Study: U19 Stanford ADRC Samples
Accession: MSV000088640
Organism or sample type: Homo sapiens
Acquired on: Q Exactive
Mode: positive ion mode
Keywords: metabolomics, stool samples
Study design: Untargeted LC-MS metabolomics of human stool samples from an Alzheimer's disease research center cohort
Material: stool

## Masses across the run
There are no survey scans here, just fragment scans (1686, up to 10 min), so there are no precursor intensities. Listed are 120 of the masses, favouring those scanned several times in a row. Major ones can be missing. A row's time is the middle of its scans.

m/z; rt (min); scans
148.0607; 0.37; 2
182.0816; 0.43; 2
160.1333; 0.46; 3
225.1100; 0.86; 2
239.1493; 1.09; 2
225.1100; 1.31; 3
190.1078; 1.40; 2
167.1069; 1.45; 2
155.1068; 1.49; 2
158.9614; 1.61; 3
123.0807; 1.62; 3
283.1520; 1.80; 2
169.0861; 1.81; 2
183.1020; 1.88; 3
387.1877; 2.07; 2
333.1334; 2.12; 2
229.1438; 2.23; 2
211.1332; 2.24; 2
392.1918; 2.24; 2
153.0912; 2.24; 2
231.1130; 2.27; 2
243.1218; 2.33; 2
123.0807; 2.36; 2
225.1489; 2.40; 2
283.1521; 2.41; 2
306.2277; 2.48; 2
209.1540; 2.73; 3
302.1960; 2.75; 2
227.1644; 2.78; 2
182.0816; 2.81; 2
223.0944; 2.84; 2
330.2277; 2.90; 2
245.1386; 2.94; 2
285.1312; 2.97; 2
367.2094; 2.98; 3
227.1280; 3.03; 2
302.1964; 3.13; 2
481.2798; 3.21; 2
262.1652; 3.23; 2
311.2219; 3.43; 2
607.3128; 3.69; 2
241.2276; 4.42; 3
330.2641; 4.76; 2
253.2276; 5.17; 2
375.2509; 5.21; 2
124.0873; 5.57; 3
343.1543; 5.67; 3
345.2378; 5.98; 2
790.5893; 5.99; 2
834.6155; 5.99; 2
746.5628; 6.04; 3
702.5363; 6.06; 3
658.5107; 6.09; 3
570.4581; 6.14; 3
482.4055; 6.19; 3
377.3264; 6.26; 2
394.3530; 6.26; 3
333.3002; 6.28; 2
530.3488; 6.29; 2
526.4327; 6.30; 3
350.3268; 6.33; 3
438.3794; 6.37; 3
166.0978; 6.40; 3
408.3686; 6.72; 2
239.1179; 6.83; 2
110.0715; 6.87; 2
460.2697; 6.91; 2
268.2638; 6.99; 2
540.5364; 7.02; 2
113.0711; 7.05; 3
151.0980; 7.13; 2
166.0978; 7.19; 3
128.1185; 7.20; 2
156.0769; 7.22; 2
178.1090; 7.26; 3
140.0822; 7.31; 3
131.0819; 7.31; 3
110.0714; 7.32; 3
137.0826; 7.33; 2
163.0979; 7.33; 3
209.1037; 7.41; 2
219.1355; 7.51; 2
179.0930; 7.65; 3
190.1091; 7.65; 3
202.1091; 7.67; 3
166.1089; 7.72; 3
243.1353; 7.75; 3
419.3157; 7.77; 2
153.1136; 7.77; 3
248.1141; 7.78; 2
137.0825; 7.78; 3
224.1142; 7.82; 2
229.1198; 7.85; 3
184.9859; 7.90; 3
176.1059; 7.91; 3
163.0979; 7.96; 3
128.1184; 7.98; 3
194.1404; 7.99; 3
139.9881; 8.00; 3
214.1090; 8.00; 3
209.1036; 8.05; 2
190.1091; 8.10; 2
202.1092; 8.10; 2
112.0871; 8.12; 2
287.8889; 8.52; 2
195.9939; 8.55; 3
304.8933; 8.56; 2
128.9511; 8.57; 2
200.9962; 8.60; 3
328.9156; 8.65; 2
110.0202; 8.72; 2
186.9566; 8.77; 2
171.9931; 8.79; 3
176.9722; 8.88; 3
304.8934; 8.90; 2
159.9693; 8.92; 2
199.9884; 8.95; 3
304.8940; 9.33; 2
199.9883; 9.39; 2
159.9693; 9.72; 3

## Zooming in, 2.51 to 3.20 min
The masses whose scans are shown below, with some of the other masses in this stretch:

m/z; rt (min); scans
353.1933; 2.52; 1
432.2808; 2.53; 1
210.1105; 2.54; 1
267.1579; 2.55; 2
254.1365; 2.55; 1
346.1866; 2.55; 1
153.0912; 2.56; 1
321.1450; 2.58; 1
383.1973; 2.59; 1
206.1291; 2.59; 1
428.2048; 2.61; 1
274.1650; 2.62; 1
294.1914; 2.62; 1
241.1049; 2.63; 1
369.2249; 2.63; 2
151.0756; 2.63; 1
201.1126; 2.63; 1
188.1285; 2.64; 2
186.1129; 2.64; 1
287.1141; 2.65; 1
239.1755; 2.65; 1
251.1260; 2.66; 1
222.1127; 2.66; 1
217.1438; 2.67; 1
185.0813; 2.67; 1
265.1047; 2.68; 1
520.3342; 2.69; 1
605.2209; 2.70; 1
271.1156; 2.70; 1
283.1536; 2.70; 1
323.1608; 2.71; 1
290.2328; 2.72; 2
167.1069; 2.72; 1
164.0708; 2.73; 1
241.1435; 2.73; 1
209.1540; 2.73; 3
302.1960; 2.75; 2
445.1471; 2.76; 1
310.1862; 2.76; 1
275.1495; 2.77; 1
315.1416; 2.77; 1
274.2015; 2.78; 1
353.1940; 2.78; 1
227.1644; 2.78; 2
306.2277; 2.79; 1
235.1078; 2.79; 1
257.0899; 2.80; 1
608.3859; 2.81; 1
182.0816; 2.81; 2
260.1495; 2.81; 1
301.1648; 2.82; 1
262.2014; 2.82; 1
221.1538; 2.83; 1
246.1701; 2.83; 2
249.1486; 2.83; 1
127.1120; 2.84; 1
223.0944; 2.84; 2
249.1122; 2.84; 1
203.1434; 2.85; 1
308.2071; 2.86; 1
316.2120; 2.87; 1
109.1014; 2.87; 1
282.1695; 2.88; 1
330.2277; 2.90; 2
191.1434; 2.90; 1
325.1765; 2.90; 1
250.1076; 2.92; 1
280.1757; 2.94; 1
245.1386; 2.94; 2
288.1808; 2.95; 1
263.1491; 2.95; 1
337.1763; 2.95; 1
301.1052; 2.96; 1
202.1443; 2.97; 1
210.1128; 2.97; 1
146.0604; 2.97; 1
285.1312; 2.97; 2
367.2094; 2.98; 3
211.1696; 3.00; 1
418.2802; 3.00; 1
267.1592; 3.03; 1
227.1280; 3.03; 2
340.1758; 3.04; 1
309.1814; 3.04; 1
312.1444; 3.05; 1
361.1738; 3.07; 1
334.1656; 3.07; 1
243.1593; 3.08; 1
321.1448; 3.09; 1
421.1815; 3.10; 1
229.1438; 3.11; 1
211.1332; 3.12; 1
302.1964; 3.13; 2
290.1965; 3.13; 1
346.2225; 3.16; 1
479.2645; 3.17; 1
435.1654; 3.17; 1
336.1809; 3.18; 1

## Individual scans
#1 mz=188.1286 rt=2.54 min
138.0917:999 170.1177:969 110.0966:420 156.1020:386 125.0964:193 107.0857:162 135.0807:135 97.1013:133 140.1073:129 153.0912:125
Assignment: Likely formula C9H17NO3 ([M+H]+, ion C9H18NO3+). Estimated probability 0.96.
Annotated peaks:
170.1177 = C9H16NO2+ (H2O lost)
156.1020 = C8H14NO2+ (CH4O lost)
153.0912 = C9H13O2+ (H2O + NH3 lost)
140.1073 = C8H14NO+ (CH4O2 lost)
138.0917 = C8H12NO+
135.0807 = C9H11O+ (2 H2O + NH3 lost)
125.0964 = C8H13O+ (CH5NO2 lost)
110.0966 = C7H12N+ (C2H6O3 lost)
107.0857 = C8H11+
97.1013 = C7H13+ (C2H5NO3 lost)

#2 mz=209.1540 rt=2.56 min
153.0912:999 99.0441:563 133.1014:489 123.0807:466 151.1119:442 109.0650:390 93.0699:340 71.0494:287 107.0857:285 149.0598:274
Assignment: The ion is C13H21O2+. Estimated probability 1.00.
Annotated peaks:
153.0912 = C9H13O2+ (C4H8 lost)
151.1119 = C10H15O+ (C3H6O lost)
133.1014 = C10H13+ (C3H8O2 lost)
123.0807 = C8H11O+ (C5H10O lost)
109.0650 = C7H9O+
107.0857 = C8H11+
99.0441 = C5H7O2+
93.0699 = C7H9+
71.0494 = C4H7O+

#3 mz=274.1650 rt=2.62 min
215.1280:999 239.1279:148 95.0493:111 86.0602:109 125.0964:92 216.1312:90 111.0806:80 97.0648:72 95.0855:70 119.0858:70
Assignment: Likely formula C13H20O5 ([M+NH4]+, ion C13H24NO5+). Estimated probability 0.93.
Annotated peaks:
239.1279 = C13H19O4+ (H2O + NH3 lost)
215.1280 = C11H19O4+ (C2H5NO lost)
125.0964 = C8H13O+
119.0858 = C9H11+
111.0806 = C7H11O+
97.0648 = C6H9O+
95.0855 = C7H11+
95.0493 = C6H7O+

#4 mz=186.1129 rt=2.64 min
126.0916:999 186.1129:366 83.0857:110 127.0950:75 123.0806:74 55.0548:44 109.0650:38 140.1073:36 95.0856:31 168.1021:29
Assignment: The ion is C9H16NO3+. Estimated probability 0.99.
Annotated peaks:
186.1129 = precursor
126.0916 = C7H12NO+ (C2H4O2 lost)
123.0806 = C8H11O+ (CH5NO2 lost)
83.0857 = C6H11+
55.0548 = C4H7+

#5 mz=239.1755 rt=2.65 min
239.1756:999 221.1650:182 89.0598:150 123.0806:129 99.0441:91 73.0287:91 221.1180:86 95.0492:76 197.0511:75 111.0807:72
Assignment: Ion formula probably C13H23N2O2+. Estimated probability 0.83.
Annotated peaks:
239.1756 = precursor
221.1650 = C13H21N2O+ (H2O lost)
123.0806 = C8H11O+
111.0807 = C7H11O+
99.0441 = C5H7O2+
95.0492 = C6H7O+
73.0287 = C3H5O2+

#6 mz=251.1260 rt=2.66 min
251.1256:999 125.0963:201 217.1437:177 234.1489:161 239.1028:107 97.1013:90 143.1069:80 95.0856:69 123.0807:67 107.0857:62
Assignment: Likely formula C12H20O4 ([M+Na]+, ion C12H20NaO4+). Estimated probability 0.79.
Annotated peaks:
251.1256 = precursor
143.1069 = C8H15O2+
125.0963 = C8H13O+
123.0807 = C8H11O+
107.0857 = C8H11+
97.1013 = C7H13+
95.0856 = C7H11+

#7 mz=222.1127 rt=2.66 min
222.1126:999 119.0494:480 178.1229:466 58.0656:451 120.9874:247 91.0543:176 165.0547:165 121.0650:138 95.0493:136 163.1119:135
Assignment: The ion is C12H16NO3+. Estimated probability 0.99.
Annotated peaks:
222.1126 = precursor
178.1229 = C11H16NO+ (CO2 lost)
165.0547 = C9H9O3+ (C3H7N lost)
163.1119 = C11H15O+ (CHNO2 lost)
121.0650 = C8H9O+
119.0494 = C8H7O+
95.0493 = C6H7O+
91.0543 = C7H7+
58.0656 = C3H8N+

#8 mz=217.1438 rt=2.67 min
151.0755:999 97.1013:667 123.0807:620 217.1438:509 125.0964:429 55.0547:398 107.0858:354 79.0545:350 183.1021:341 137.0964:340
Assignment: The ion is C11H21O4+. Estimated probability 1.00.
Annotated peaks:
217.1438 = precursor
183.1021 = C10H15O3+
151.0755 = C9H11O2+
137.0964 = C9H13O+
125.0964 = C8H13O+ (C3H8O3 lost)
123.0807 = C8H11O+
107.0858 = C8H11+
97.1013 = C7H13+
79.0545 = C6H7+
55.0547 = C4H7+

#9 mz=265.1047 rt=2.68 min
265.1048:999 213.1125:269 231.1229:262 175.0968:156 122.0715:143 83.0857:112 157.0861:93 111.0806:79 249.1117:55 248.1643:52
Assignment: Likely formula C12H18O5 ([M+Na]+, ion C12H18NaO5+). Estimated probability 0.75.
Annotated peaks:
265.1048 = precursor
213.1125 = C11H17O4+ (CHNaO lost)
175.0968 = C8H15O4+ (C4H3NaO lost)
157.0861 = C8H13O3+
111.0806 = C7H11O+
83.0857 = C6H11+

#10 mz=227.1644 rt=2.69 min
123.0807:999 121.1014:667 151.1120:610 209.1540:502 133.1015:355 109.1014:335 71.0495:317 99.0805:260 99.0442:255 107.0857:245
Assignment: Likely formula C13H22O3 ([M+H]+, ion C13H23O3+). Estimated probability 0.97.
Annotated peaks:
209.1540 = C13H21O2+ (H2O lost)
151.1120 = C10H15O+ (C3H8O2 lost)
133.1015 = C10H13+
123.0807 = C8H11O+
121.1014 = C9H13+
109.1014 = C8H13+
107.0857 = C8H11+
99.0805 = C6H11O+
99.0442 = C5H7O2+
71.0495 = C4H7O+

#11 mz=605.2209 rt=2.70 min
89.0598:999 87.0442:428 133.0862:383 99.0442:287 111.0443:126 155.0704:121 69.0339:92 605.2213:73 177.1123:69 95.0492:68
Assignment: [M+Na]+ of C28H38O13; a weak lead is Lyoniresinol 9'-glucoside, COc1cc(C2c3c(cc(OC)c(O)c3OC)CC(CO)C2COC2OC(CO)C(O)C(O)C2O)cc(OC)c1O or something close to it. Estimated probability 0.61. Class: Lignan glycosides. This ion alone may not settle the call.
Annotated peaks:
605.2213 = precursor
177.1123 = C8H17O4+
155.0704 = C8H11O3+
133.0862 = C6H13O3+
111.0443 = C6H7O2+
99.0442 = C5H7O2+
95.0492 = C6H7O+
89.0598 = C4H9O2+
87.0442 = C4H7O2+
69.0339 = C4H5O+

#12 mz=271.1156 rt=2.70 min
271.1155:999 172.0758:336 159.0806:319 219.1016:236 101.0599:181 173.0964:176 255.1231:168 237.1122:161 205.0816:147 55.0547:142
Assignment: The ion is C11H20NaO6+. This ion alone may not settle the call. Estimated probability 0.98.
Annotated peaks:
271.1155 = precursor
101.0599 = C5H9O2+
55.0547 = C4H7+

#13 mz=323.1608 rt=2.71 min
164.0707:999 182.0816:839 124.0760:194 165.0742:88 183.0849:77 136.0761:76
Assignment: Ion formula probably C16H23N2O5+. Estimated probability 0.51.
Annotated peaks:
182.0816 = C9H12NO3+
164.0707 = C9H10NO2+
136.0761 = C8H10NO+
124.0760 = C7H10NO+

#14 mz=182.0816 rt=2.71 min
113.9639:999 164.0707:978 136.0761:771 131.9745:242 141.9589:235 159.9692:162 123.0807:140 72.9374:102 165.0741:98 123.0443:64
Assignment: Likely formula C9H11NO3 ([M+H]+, ion C9H12NO3+). Estimated probability 0.89.
Annotated peaks:
164.0707 = C9H10NO2+ (H2O lost)
136.0761 = C8H10NO+ (CH2O2 lost)
123.0807 = C8H11O+ (CHNO2 lost)
123.0443 = C7H7O2+ (C2H5NO lost)

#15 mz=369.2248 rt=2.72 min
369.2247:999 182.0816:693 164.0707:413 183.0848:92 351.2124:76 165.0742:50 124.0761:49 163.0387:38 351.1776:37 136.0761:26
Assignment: Ion formula probably C18H34NaO6+. This scan alone may not settle the call.

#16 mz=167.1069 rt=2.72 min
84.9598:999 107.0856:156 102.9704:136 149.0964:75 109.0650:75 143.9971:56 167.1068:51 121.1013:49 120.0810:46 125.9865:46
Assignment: Likely formula C10H14O2 ([M+H]+, ion C10H15O2+). Some main peaks are unassigned, so the spectrum may be mixed.

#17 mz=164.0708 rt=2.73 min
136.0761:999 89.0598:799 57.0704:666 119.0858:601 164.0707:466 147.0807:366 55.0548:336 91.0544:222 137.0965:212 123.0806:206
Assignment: Comes out with scan 14, and the two masses fit one molecule, C9H11NO3, as [M+H]+ there and [M+H-H2O]+ here. The ion is then C9H10NO2+.

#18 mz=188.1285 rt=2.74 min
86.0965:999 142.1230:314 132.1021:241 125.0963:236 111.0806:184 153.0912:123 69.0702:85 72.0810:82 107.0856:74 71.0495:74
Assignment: Likely formula C9H17NO3 ([M+H]+, ion C9H18NO3+). Estimated probability 0.96.
Ranked candidates for C9H17NO3 [M+H]+:
4-methyl-2-(propanoylamino)pentanoic acid, CCC(=O)NC(CC(C)C)C(=O)O (0.07)
3-methyl-2-(propanoylamino)pentanoic acid, CCC(=O)NC(C(=O)O)C(C)CC (in silico) (0.07)
something else (0.86)
Annotated peaks:
153.0912 = C9H13O2+ (H2O + NH3 lost)
142.1230 = C8H16NO+ (CH2O2 lost)
132.1021 = C6H14NO2+ (C3H4O lost)
125.0963 = C8H13O+ (CH5NO2 lost)
111.0806 = C7H11O+ (C2H7NO2 lost)
107.0856 = C8H11+
86.0965 = C5H12N+
72.0810 = C4H10N+
71.0495 = C4H7O+
69.0702 = C5H9+

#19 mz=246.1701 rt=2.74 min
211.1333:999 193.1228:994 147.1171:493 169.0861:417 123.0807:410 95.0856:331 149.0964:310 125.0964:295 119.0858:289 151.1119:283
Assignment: Likely formula C12H20O4 ([M+NH4]+, ion C12H24NO4+). Estimated probability 0.95.
Ranked candidates for C12H20O4 [M+NH4]+:
3-(5,6-dihydroxyheptyl)-4-methyl-2H-furan-5-one, CC1=C(CCCCC(O)C(C)O)COC1=O (0.20)
something else (0.80)
Annotated peaks:
211.1333 = C12H19O3+ (H2O + NH3 lost)
193.1228 = C12H17O2+ (2 H2O + NH3 lost)
169.0861 = C9H13O3+
151.1119 = C10H15O+
149.0964 = C10H13O+
147.1171 = C11H15+
125.0964 = C8H13O+
123.0807 = C8H11O+
119.0858 = C9H11+
95.0856 = C7H11+

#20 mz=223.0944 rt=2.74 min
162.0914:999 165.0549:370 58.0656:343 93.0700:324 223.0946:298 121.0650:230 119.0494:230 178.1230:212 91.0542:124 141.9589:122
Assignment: Likely formula C10H16O4 ([M+Na]+, ion C10H16NaO4+).

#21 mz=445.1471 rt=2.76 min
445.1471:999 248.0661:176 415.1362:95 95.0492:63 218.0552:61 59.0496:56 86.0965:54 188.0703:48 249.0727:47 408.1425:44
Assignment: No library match. Formula: undetermined. Neutral losses: CH2O to 415.1362. Low-mass fragments fit 95.0492 C6H7O+, 86.0965 C5H12N+, 59.0496 C3H7O+. Commonly read as 86.0965 (leucine or isoleucine immonium), though other structures fit.

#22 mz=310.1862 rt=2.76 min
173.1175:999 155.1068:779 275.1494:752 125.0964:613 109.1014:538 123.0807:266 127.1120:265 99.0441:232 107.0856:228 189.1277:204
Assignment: Likely formula C13H24O7 ([M+NH4]+, ion C13H28NO7+). Estimated probability 0.95.
Annotated peaks:
275.1494 = C13H23O6+ (H2O + NH3 lost)
173.1175 = C9H17O3+
155.1068 = C9H15O2+
127.1120 = C8H15O+
125.0964 = C8H13O+
123.0807 = C8H11O+
109.1014 = C8H13+
107.0856 = C8H11+
99.0441 = C5H7O2+

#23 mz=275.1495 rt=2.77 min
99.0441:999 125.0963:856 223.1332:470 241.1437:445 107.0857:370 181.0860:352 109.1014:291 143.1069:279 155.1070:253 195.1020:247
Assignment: Elutes with scan 22, and the two masses fit one molecule, C13H24O7, as [M+NH4]+ there and [M+H-H2O]+ here. The ion is then C13H23O6+.
Annotated peaks:
195.1020 = C11H15O3+
181.0860 = C10H13O3+
155.1070 = C9H15O2+
143.1069 = C8H15O2+
125.0963 = C8H13O+
109.1014 = C8H13+
107.0857 = C8H11+
99.0441 = C5H7O2+

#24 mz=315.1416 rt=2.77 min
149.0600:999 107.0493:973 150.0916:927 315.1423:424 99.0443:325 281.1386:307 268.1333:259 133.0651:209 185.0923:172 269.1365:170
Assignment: Comes out with scan 22, and together they fit one molecule, C13H24O7, as [M+NH4]+ there and [M+Na]+ here. Going by this scan only: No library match. Formula: undetermined. Neutral losses: CH2O2 to 269.1365. Low-mass fragments fit 150.0916 C9H12NO+, 107.0493 C7H7O+, 99.0443 C5H7O2+.

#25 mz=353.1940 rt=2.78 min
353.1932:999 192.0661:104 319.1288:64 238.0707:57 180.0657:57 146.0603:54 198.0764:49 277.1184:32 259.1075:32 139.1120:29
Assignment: Ion formula probably C17H30NaO6+. This ion alone may not settle the call.

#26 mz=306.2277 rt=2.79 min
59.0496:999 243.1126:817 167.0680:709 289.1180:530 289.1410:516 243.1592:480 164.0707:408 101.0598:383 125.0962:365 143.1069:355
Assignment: Ion formula probably C15H32NO5+. Estimated probability 0.56.
Annotated peaks:
243.1592 = C13H23O4+
143.1069 = C8H15O2+
125.0962 = C8H13O+
101.0598 = C5H9O2+
59.0496 = C3H7O+

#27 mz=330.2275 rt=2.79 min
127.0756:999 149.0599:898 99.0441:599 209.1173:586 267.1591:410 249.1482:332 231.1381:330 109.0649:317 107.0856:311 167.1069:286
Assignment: Likely formula C17H28O5 ([M+NH4]+, ion C17H32NO5+). Estimated probability 0.74.
Ranked candidates for C17H28O5 [M+NH4]+:
Arteether, CCOC1OC2OC3(C)CCC4C(C)CCC(C1C)C24OO3 (0.23)
something else (0.77)
Annotated peaks:
267.1591 = C15H23O4+
249.1482 = C15H21O3+
231.1381 = C15H19O2+
167.1069 = C10H15O2+
149.0599 = C9H9O2+
127.0756 = C7H11O2+
109.0649 = C7H9O+
107.0856 = C8H11+
99.0441 = C5H7O2+

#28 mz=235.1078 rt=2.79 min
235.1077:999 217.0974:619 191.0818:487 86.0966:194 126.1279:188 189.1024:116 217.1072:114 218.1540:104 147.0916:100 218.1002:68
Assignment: The ion is C12H15N2O3+. This scan alone may not settle the call. Estimated probability 0.96.
Annotated peaks:
235.1077 = precursor
217.0974 = C12H13N2O2+ (H2O lost)
191.0818 = C10H11N2O2+ (C2H4O lost)
189.1024 = C11H13N2O+ (CH2O2 lost)
147.0916 = C9H11N2+ (C3H4O3 lost)

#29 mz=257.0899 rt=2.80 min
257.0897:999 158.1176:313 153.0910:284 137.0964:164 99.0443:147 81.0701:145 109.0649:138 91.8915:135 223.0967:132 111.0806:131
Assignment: Ion formula probably C12H14N2NaO3+. Estimated probability 0.58.
Annotated peaks:
257.0897 = precursor
153.0910 = C9H13O2+
137.0964 = C9H13O+
111.0806 = C7H11O+
109.0649 = C7H9O+
99.0443 = C5H7O2+
81.0701 = C6H9+

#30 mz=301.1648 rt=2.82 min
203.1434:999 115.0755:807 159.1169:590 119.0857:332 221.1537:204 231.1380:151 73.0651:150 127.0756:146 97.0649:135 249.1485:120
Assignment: Likely formula C15H24O6 ([M+H]+, ion C15H25O6+). Estimated probability 0.84.
Annotated peaks:
221.1537 = C14H21O2+ (CH4O4 lost)
203.1434 = C14H19O+
159.1169 = C12H15+
127.0756 = C7H11O2+
119.0857 = C9H11+
115.0755 = C6H11O2+
97.0649 = C6H9O+
73.0651 = C4H9O+

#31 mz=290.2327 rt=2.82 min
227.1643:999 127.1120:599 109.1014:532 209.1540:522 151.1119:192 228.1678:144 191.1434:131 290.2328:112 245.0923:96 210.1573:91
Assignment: Likely formula C15H28O4 ([M+NH4]+, ion C15H32NO4+). Estimated probability 0.84.
Annotated peaks:
290.2328 = precursor
227.1643 = C13H23O3+
209.1540 = C13H21O2+
191.1434 = C13H19O+
151.1119 = C10H15O+
127.1120 = C8H15O+
109.1014 = C8H13+

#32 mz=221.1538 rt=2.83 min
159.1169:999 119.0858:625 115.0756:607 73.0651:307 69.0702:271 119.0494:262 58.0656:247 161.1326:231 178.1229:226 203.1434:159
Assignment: Likely formula C14H20O2 ([M+H]+, ion C14H21O2+). Estimated probability 0.89.
Annotated peaks:
203.1434 = C14H19O+ (H2O lost)
161.1326 = C12H17+ (C2H4O2 lost)
159.1169 = C12H15+ (C2H6O2 lost)
119.0858 = C9H11+
119.0494 = C8H7O+
115.0756 = C6H11O2+
73.0651 = C4H9O+
69.0702 = C5H9+

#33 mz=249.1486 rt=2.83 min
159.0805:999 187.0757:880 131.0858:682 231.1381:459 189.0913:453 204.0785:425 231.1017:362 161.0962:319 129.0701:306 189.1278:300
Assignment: The ion is C15H21O3+. Estimated probability 1.00.
Annotated peaks:
231.1381 = C15H19O2+ (H2O lost)
189.1278 = C13H17O+ (C2H4O2 lost)
189.0913 = C12H13O2+ (C3H8O lost)
187.0757 = C12H11O2+
161.0962 = C11H13O+ (C4H8O2 lost)
159.0805 = C11H11O+ (C4H10O2 lost)
131.0858 = C10H11+
129.0701 = C10H9+

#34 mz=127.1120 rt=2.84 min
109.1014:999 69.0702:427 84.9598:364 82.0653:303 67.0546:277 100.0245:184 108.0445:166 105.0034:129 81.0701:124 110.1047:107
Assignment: Likely formula C8H14O ([M+H]+, ion C8H15O+). Estimated probability 0.80.
Ranked candidates for C8H14O [M+H]+:
sulcatone, CC(=O)CCC=C(C)C (0.08)
5-Octen-2-one, CCC=CCCC(C)=O (0.08)
5-Methyl-5-hepten-2-one, CC=C(C)CCC(C)=O (0.05)
something else (0.79)
Annotated peaks:
109.1014 = C8H13+ (H2O lost)
81.0701 = C6H9+ (C2H6O lost)
69.0702 = C5H9+ (C3H6O lost)
67.0546 = C5H7+ (C3H8O lost)

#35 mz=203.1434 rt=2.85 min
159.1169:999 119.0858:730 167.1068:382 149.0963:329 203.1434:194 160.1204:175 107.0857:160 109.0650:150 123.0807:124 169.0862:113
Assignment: Elutes with scan 32, and together they fit one molecule, C14H20O2, as [M+H]+ there and [M+H-H2O]+ here. So this ion is probably C14H19O+.
Annotated peaks:
203.1434 = precursor
159.1169 = C12H15+ (C2H4O lost)
149.0963 = C10H13O+ (C4H6 lost)
123.0807 = C8H11O+ (C6H8 lost)
119.0858 = C9H11+ (C5H8O lost)
109.0650 = C7H9O+ (C7H10 lost)
107.0857 = C8H11+ (C6H8O lost)

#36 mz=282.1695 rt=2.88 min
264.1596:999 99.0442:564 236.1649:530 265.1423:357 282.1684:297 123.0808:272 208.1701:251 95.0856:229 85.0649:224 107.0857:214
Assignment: The ion is C15H24NO4+. Estimated probability 1.00.
Annotated peaks:
282.1684 = precursor
264.1596 = C15H22NO3+ (H2O lost)
236.1649 = C14H22NO2+ (CH2O2 lost)
208.1701 = C13H22NO+ (C2H2O3 lost)
123.0808 = C8H11O+
107.0857 = C8H11+
99.0442 = C5H7O2+
95.0856 = C7H11+
85.0649 = C5H9O+

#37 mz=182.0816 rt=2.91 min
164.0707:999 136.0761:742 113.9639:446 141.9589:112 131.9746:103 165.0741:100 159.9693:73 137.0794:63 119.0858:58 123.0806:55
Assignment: Likely formula C9H11NO3 ([M+H]+, ion C9H12NO3+). Estimated probability 0.90.
Annotated peaks:
164.0707 = C9H10NO2+ (H2O lost)
136.0761 = C8H10NO+ (CH2O2 lost)
123.0806 = C8H11O+ (CHNO2 lost)

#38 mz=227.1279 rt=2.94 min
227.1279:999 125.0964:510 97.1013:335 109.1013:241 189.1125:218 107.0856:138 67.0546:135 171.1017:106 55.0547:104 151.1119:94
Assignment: The ion is C12H19O4+. Estimated probability 1.00.
Annotated peaks:
227.1279 = precursor
189.1125 = C9H17O4+ (C3H2 lost)
171.1017 = C9H15O3+ (C3H4O lost)
151.1119 = C10H15O+ (C2H4O3 lost)
125.0964 = C8H13O+
109.1013 = C8H13+
107.0856 = C8H11+
97.1013 = C7H13+
67.0546 = C5H7+
55.0547 = C4H7+

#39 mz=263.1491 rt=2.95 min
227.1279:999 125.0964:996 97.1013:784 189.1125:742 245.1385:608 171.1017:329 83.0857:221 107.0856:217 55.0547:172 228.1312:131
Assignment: Level 3: C12H22O6 | [M+H]+ | MG 9:1;O2 or isomer. Only the carbons, unsaturation and extra oxygens of the chain are known. Belongs to monoacylglycerol.
Annotated peaks:
245.1385 = C12H21O5+ (H2O lost)
227.1279 = C12H19O4+ (2 H2O lost)
189.1125 = C9H17O4+ (C3H6O2 lost)
171.1017 = C9H15O3+ (C3H8O3 lost)
125.0964 = C8H13O+
107.0856 = C8H11+
97.1013 = C7H13+
83.0857 = C6H11+
55.0547 = C4H7+

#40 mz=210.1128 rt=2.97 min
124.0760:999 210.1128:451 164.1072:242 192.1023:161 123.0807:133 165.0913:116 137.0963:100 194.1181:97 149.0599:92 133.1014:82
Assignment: The ion is C11H16NO3+. Estimated probability 0.99.
Annotated peaks:
210.1128 = precursor
192.1023 = C11H14NO2+ (H2O lost)
165.0913 = C10H13O2+ (CH3NO lost)
164.1072 = C10H14NO+ (CH2O2 lost)
149.0599 = C9H9O2+ (C2H7NO lost)
137.0963 = C9H13O+ (C2H3NO2 lost)
133.1014 = C10H13+ (CH3NO3 lost)
124.0760 = C7H10NO+ (C4H6O2 lost)
123.0807 = C8H11O+ (C3H5NO2 lost)

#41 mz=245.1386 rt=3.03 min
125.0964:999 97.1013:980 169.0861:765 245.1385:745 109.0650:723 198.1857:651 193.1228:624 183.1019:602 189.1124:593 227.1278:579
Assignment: Ion C12H21O5+; neutral C12H20O5, RDBE 3; structure open.
Annotated peaks:
245.1385 = precursor
227.1278 = C12H19O4+ (H2O lost)
189.1124 = C9H17O4+ (C3H4O lost)
183.1019 = C10H15O3+ (C2H6O2 lost)
169.0861 = C9H13O3+ (C3H8O2 lost)
125.0964 = C8H13O+
109.0650 = C7H9O+
97.1013 = C7H13+

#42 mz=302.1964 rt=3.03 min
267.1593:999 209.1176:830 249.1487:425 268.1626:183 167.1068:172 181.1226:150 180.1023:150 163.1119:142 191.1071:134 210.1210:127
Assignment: Likely formula C15H24O5 ([M+NH4]+, ion C15H28NO5+). Estimated probability 0.97.
Annotated peaks:
267.1593 = C15H23O4+ (H2O + NH3 lost)
249.1487 = C15H21O3+ (2 H2O + NH3 lost)
209.1176 = C12H17O3+
191.1071 = C12H15O2+
181.1226 = C11H17O2+
167.1068 = C10H15O2+
163.1119 = C11H15O+

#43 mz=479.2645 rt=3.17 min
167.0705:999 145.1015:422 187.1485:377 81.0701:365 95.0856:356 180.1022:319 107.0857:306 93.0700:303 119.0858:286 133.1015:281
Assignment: Likely formula C26H38O8 ([M+H]+, ion C26H39O8+). Estimated probability 0.79.
Annotated peaks:
187.1485 = C14H19+
167.0705 = C9H11O3+
145.1015 = C11H13+
133.1015 = C10H13+
119.0858 = C9H11+
107.0857 = C8H11+
95.0856 = C7H11+
93.0700 = C7H9+
81.0701 = C6H9+

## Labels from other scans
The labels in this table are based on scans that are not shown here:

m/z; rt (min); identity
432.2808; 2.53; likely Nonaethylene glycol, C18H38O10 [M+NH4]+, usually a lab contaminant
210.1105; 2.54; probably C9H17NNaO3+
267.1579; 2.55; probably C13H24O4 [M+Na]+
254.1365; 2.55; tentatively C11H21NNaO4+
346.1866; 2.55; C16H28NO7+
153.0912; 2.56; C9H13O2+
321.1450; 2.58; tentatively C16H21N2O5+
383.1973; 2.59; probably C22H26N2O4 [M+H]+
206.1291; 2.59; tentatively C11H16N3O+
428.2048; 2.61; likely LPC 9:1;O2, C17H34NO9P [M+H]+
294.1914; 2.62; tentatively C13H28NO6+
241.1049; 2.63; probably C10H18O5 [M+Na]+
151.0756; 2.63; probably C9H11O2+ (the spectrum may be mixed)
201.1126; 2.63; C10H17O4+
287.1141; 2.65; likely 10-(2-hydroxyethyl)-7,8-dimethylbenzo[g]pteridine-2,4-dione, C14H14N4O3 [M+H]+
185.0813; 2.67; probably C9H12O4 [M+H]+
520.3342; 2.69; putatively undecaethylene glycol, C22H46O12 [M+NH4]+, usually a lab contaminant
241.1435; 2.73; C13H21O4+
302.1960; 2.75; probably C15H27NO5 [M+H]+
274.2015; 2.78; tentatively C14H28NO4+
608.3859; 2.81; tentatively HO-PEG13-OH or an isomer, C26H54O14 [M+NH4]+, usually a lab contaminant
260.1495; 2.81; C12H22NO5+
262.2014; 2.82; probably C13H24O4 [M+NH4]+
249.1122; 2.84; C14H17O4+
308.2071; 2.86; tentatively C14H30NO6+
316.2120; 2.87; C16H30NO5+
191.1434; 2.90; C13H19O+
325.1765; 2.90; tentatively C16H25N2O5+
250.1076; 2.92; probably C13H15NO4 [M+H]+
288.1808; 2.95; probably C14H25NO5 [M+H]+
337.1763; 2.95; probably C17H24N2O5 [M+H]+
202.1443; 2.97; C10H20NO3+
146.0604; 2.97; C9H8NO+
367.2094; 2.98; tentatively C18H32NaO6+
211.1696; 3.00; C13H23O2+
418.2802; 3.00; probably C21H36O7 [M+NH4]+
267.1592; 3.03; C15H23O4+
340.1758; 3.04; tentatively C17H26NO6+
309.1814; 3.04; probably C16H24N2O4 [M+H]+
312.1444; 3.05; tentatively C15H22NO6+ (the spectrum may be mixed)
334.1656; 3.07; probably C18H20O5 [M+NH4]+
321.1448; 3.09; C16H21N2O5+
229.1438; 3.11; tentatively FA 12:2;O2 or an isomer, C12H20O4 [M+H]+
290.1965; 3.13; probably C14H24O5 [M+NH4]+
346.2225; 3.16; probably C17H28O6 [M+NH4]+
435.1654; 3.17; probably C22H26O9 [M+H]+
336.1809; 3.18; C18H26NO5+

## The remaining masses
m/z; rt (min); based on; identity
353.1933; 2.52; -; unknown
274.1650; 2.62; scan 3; probably C13H20O5 [M+NH4]+
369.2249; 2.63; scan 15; tentatively C18H34NaO6+
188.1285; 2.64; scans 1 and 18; probably C9H17NO3 [M+H]+
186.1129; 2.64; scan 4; C9H16NO3+
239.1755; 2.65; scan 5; tentatively C13H23N2O2+
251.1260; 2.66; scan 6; probably C12H20O4 [M+Na]+
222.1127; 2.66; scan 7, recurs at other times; C12H16NO3+ (perhaps background, or a peak's tail)
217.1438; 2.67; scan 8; C11H21O4+
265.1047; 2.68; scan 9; probably C12H18O5 [M+Na]+
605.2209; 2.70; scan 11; tentatively Lyoniresinol 9'-glucoside or an isomer, C28H38O13 [M+Na]+
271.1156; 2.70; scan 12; probably C11H20NaO6+
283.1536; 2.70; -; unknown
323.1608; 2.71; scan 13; tentatively C16H23N2O5+
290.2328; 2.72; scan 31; probably C15H28O4 [M+NH4]+
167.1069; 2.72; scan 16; probably C10H14O2 [M+H]+ (the spectrum may be mixed)
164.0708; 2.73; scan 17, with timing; probably [M+H-H2O]+ of the molecule that gives 182.0816 (C9H11NO3)
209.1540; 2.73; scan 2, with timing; probably [M+H-H2O]+ of the molecule that gives 227.1644 (C13H22O3)
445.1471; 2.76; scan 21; unknown
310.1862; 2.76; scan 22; probably C13H24O7 [M+NH4]+
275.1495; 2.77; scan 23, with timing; probably [M+H-H2O]+ of the molecule that gives 310.1862 (C13H24O7)
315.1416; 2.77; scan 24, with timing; probably [M+Na]+ of the molecule that gives 310.1862 (C13H24O7)
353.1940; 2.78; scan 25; tentatively C17H30NaO6+
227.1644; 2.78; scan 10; probably C13H22O3 [M+H]+
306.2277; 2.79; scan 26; tentatively C15H32NO5+
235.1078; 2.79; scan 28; probably C12H15N2O3+
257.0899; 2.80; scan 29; tentatively C12H14N2NaO3+
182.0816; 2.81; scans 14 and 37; probably C9H11NO3 [M+H]+
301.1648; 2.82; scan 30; probably C15H24O6 [M+H]+
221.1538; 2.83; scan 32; probably C14H20O2 [M+H]+
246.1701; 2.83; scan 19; probably C12H20O4 [M+NH4]+
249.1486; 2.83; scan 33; C15H21O3+
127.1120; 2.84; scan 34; probably C8H14O [M+H]+
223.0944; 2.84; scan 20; probably C10H16O4 [M+Na]+
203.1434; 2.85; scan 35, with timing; probably [M+H-H2O]+ of the molecule that gives 221.1538 (C14H20O2)
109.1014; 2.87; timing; probably [M+H-H2O]+ of the molecule that gives 127.1120 (C8H14O)
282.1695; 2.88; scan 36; C15H24NO4+
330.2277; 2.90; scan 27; probably C17H28O5 [M+NH4]+
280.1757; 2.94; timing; probably [M+NH4]+ of the molecule that gives 263.1491 (tentatively MG 9:1;O2 or an isomer)
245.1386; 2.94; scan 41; C12H21O5+
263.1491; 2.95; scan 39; tentatively MG 9:1;O2 or an isomer, C12H22O6 [M+H]+
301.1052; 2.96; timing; probably [M+K]+ of the molecule that gives 263.1491 (tentatively MG 9:1;O2 or an isomer)
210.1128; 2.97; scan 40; C11H16NO3+
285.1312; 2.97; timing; probably [M+Na]+ of the molecule that gives 263.1491 (tentatively MG 9:1;O2 or an isomer)
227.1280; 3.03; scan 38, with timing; probably [M+H-2H2O]+ of the molecule that gives 263.1491 (tentatively MG 9:1;O2 or an isomer)
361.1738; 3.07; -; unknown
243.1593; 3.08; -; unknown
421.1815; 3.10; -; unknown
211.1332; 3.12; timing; probably [M+H-H2O]+ of the molecule that gives 229.1438 (tentatively FA 12:2;O2 or an isomer)
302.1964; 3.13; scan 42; probably C15H24O5 [M+NH4]+
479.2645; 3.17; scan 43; probably C26H38O8 [M+H]+

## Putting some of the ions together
- At 2.76 min, 3 masses probably come from one molecule, C13H24O7: 310.1862 [M+NH4]+, 315.1416 [M+Na]+ and 275.1495 [M+H-H2O]+.
- At 2.78 min, 2 masses probably come from one molecule, C13H22O3: 227.1644 [M+H]+ and 209.1540 [M+H-H2O]+.
- At 2.81 min, 2 masses probably come from one molecule, C9H11NO3: 182.0816 [M+H]+ and 164.0708 [M+H-H2O]+.
- At 2.83 min, 2 masses probably come from one molecule, C14H20O2: 221.1538 [M+H]+ and 203.1434 [M+H-H2O]+.
- At 2.84 min, 2 masses probably come from one molecule, C8H14O: 127.1120 [M+H]+ and 109.1014 [M+H-H2O]+.
- At 2.95 min, 5 masses probably come from one molecule, tentatively MG 9:1;O2 or an isomer (C12H22O6): 263.1491 [M+H]+, 285.1312 [M+Na]+, 280.1757 [M+NH4]+, 301.1052 [M+K]+ and 227.1280 [M+H-2H2O]+.
- At 3.11 min, 2 masses probably come from one molecule, tentatively FA 12:2;O2 or an isomer (C12H20O4): 229.1438 [M+H]+ and 211.1332 [M+H-H2O]+.